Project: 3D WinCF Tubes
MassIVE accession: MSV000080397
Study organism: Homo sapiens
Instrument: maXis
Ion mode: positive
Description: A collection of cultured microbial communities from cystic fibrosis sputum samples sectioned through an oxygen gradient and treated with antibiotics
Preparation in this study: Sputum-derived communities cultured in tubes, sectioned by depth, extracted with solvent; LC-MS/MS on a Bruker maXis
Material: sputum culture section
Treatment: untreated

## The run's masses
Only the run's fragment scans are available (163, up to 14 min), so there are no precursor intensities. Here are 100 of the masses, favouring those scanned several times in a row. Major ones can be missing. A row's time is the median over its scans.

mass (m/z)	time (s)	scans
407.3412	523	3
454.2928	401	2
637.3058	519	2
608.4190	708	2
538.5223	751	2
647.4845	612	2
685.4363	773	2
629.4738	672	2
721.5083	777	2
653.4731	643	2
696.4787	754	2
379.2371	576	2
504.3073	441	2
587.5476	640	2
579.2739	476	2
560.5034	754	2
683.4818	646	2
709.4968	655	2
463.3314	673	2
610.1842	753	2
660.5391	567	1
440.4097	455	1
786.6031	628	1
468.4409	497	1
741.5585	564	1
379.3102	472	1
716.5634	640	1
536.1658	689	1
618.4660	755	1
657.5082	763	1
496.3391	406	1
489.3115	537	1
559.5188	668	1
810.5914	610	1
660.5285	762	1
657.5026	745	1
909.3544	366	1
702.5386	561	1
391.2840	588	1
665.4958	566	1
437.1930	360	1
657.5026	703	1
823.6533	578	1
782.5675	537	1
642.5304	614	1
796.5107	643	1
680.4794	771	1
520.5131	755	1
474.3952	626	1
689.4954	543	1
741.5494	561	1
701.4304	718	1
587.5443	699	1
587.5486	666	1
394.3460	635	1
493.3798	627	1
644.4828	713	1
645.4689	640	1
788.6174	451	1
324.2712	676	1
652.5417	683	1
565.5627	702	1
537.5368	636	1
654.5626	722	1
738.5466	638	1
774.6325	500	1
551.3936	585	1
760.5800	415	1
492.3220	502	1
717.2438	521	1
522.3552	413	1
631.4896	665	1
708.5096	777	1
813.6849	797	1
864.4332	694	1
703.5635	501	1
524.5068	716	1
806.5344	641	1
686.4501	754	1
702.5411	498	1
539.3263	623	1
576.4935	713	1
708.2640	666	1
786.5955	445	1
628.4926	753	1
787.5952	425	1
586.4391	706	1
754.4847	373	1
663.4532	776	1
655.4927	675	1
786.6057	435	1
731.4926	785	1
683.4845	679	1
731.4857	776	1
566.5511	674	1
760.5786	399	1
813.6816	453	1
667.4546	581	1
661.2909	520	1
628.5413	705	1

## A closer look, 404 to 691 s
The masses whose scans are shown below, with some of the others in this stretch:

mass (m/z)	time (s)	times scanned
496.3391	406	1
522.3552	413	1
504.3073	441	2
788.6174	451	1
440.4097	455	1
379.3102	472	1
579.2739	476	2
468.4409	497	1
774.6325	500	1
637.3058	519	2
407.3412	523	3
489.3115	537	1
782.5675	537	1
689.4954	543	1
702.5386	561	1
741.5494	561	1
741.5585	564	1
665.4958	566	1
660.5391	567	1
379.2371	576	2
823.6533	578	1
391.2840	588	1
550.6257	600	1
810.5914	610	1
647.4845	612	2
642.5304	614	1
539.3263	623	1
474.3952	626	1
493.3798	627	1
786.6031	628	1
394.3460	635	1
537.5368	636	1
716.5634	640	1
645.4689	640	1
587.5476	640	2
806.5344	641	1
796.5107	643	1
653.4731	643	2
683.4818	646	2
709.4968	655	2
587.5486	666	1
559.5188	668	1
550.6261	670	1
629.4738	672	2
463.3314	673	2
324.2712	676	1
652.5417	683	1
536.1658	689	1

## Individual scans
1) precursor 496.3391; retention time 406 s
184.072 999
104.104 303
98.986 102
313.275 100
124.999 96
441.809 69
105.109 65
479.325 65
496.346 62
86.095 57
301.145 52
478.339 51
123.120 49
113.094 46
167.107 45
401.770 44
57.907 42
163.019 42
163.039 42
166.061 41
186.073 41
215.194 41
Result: The ion is C24H51NO7P+. (p = 1.00). Likely class: Glycerophospholipids.
Annotated peaks:
184.072 C5H15NO4P+
167.107 C10H15O2+
163.039 C9H7O3+
124.999 C2H6O4P+
86.095 C5H12N+

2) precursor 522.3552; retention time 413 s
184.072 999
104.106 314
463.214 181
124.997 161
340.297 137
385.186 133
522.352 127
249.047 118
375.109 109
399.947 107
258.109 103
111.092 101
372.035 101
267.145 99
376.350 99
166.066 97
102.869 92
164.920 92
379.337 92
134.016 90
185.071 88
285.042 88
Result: [M+H]+ of LPC 18:1, C26H52NO7P (rule-based lipid annotation).
Annotated peaks:
522.352 C26H53NO7P+ (precursor)
340.297 C24H38N+
258.109 C8H21NO6P+
184.072 C5H15NO4P+
104.106 C5H14NO+

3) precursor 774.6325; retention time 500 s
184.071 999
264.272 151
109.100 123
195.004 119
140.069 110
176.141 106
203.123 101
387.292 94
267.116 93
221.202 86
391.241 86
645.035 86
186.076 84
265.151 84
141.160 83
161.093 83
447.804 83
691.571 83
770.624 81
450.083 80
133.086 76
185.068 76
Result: Lipid: PC O-36:1 (C44H88NO7P, [M+H]+).
Annotated peaks:
195.004 C5H8O6P+
109.100 C8H13+

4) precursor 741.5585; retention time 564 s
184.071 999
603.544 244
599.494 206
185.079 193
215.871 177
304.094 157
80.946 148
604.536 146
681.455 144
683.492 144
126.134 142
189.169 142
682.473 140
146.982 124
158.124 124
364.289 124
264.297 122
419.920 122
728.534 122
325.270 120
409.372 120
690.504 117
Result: Best ion formula, uncertain: C41H78N2O7P+. This scan alone may not settle the call. (p = 0.51).
Annotated peaks:
682.473 C38H69NO7P+ (loss of C3H9N)
325.270 C20H37O3+
185.079 C9H13O4+
184.071 C5H15NO4P+
146.982 C4H4O4P+

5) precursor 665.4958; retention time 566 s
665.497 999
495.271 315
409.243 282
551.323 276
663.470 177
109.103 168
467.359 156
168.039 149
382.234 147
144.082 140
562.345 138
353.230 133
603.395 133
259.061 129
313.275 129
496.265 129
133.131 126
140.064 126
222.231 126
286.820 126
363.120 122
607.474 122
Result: Best ion formula, uncertain: C35H71NO8P+. The selected precursor is its M+1 isotope peak.

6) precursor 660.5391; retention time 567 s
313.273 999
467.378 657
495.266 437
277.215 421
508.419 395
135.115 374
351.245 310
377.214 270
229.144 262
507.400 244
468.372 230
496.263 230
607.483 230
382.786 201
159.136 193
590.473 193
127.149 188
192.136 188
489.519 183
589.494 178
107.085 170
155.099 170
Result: No confident formula. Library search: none.

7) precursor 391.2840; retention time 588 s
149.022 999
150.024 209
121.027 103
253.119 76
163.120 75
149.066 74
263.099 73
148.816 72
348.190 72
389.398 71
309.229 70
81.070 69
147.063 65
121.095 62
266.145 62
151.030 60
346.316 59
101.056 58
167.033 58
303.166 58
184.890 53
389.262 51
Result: Ion C24H39O4+, likely [M+H]+ of C24H38O4; structure open. (p = 0.90). Likely class: Benzene and substituted derivatives.
Annotated peaks:
167.033 C8H7O4+
149.022 C8H5O3+
147.063 C6H11O4+
121.027 C7H5O2+
81.070 C6H9+

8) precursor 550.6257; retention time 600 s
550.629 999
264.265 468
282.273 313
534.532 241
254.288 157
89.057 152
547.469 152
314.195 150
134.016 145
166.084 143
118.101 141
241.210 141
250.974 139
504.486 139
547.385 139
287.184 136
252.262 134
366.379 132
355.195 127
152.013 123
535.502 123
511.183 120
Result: Best ion formula, uncertain: C38H80N+. This scan alone may not settle the call. Some main peaks are unassigned, so the spectrum may be mixed.

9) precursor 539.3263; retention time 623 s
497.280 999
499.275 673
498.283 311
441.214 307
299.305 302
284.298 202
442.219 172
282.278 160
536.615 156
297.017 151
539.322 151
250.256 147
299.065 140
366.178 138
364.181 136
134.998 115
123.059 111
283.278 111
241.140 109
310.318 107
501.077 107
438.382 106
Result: Best ion formula, uncertain: C31H49NaO4P+. This ion alone may not settle the call.

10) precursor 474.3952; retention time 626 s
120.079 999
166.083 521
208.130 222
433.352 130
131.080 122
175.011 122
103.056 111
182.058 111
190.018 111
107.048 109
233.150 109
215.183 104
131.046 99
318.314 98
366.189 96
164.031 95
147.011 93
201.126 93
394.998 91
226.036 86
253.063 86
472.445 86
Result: Ion C30H52NO3+, likely [M+H]+ of C30H51NO3; structure open. Some main peaks are unassigned, so the spectrum may be mixed.

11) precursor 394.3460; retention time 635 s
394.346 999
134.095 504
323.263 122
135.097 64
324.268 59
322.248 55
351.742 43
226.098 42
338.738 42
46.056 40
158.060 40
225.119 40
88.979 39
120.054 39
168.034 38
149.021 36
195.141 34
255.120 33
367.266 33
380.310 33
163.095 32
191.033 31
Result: Best ion formula, uncertain: C28H44N+. (p = 0.65). Likely class: Benzene and substituted derivatives.
Annotated peaks:
394.346 C28H44N+ (precursor)
134.095 C9H12N+

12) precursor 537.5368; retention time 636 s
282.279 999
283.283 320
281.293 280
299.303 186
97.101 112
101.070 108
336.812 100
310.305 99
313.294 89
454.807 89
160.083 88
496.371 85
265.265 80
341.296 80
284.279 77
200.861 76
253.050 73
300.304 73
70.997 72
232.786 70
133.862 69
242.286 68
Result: Best ion formula, uncertain: C34H69N2O2+. This scan alone may not settle the call. (p = 0.73).
Chance of each structure for C34H68N2O2 [M+H]+:
N-[2-(hexadecanoylamino)ethyl]hexadecanamide, CCCCCCCCCCCCCCCC(=O)NCCNC(=O)CCCCCCCCCCCCCCC: 24%
2-hexyl-N-[2-(2-hexyldecanoylamino)ethyl]decanamide, CCCCCCCCC(CCCCCC)C(=O)NCCNC(=O)C(CCCCCC)CCCCCCCC: 3%
none of these: 73%
Annotated peaks:
299.303 C18H39N2O+
282.279 C18H36NO+
281.293 C18H37N2+
265.265 C17H33N2+
101.070 C4H9N2O+
97.101 C7H13+

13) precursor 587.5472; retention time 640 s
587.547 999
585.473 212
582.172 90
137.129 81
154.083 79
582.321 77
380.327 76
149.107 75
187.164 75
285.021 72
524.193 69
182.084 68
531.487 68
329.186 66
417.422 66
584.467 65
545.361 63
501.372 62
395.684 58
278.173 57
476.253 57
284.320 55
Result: Best ion formula, uncertain: C36H72N2NaO2+. This ion alone may not settle the call.

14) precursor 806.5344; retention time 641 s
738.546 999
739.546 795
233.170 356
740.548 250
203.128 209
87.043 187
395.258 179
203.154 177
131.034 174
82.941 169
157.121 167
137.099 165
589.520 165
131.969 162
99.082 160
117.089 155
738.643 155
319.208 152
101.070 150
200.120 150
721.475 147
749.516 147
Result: Fragments with one fitting formula: 101.070 C4H9N2O+, 87.043 C4H7O2+. No confident formula. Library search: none.

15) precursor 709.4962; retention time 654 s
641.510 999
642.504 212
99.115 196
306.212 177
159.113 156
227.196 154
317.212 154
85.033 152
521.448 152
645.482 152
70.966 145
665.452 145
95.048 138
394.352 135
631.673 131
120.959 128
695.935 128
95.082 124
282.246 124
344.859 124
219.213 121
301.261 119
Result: Neutral losses: CH2O2 + H2O to 645.482. Fragments with one fitting formula: 99.115 C7H15+. No confident formula. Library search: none.

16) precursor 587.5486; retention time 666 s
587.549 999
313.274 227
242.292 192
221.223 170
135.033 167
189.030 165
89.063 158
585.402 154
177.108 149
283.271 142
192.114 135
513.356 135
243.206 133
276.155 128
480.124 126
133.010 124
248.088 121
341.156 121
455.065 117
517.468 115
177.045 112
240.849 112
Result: The ion is C36H72N2NaO2+. This ion alone may not settle the call.

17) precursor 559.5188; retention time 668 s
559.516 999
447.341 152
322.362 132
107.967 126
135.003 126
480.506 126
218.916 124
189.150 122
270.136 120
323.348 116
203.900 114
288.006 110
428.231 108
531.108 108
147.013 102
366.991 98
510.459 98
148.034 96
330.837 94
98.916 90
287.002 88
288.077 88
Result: Best ion formula, uncertain: C34H68N2NaO2+. This ion alone may not settle the call.

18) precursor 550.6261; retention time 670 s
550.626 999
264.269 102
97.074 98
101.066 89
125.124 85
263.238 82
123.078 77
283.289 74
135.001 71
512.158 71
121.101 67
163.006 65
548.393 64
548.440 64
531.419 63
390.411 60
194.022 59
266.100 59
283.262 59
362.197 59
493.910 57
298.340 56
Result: Best ion formula, uncertain: C38H80N+. This scan alone may not settle the call.

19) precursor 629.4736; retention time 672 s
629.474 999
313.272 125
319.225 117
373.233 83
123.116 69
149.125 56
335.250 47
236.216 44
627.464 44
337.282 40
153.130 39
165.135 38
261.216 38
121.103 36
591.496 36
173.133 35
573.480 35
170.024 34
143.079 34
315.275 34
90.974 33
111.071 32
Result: Best ion formula, uncertain: C37H66NaO6+. This ion alone may not settle the call.

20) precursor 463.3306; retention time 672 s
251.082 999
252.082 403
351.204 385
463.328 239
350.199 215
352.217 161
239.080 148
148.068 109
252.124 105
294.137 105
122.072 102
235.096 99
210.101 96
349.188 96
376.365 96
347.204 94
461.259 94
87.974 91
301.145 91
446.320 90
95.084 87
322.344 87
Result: Best ion formula, uncertain: C30H43N2O2+. (p = 0.57).
Annotated peaks:
463.328 C30H43N2O2+ (precursor)
351.204 C22H27N2O2+
349.188 C22H25N2O2+
251.082 C15H11N2O2+
239.080 C14H11N2O2+
95.084 C7H11+

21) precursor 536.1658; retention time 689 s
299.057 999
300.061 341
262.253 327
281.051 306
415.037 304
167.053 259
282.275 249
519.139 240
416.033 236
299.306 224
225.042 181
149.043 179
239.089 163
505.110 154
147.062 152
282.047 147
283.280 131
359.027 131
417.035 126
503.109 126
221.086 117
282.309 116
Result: Likely siloxane background ion. This scan alone may not settle the call. (p = 0.93)

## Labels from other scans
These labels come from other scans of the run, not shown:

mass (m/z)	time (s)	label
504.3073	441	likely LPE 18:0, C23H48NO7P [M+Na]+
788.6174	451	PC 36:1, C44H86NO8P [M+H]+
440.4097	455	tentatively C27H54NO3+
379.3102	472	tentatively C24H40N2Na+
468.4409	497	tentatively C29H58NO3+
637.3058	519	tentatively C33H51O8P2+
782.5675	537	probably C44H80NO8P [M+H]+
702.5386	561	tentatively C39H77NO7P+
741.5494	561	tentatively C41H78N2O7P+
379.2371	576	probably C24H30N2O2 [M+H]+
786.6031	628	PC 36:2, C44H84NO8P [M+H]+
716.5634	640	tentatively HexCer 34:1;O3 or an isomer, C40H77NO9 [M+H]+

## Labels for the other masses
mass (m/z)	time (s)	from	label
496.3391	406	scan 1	C24H51NO7P+
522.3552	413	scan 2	LPC 18:1, C26H52NO7P [M+H]+
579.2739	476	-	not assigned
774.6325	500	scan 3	PC O-36:1, C44H88NO7P [M+H]+
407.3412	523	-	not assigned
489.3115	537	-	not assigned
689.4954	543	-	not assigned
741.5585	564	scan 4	tentatively C41H78N2O7P+
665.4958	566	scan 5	perhaps an isotope peak of C35H71NO8P+
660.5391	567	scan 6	not assigned
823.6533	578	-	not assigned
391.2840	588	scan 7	probably C24H38O4 [M+H]+
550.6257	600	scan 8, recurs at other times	tentatively C38H80N+ (the spectrum may be mixed) (perhaps background, or a peak's tail)
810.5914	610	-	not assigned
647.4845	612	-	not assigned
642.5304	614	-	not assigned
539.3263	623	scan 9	tentatively C31H49NaO4P+
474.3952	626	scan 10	probably C30H51NO3 [M+H]+ (the spectrum may be mixed)
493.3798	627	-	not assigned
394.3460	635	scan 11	tentatively C28H44N+
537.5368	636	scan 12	tentatively C34H69N2O2+
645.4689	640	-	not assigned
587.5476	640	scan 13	tentatively C36H72N2NaO2+
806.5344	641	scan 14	not assigned
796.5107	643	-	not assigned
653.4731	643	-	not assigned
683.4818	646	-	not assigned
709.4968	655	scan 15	not assigned
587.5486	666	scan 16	probably C36H72N2NaO2+
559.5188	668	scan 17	tentatively C34H68N2NaO2+
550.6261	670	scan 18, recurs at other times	tentatively C38H80N+ (perhaps background, or a peak's tail)
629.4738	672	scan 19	tentatively C37H66NaO6+
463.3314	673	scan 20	tentatively C30H43N2O2+
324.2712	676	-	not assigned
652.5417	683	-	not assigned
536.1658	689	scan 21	probably a siloxane background ion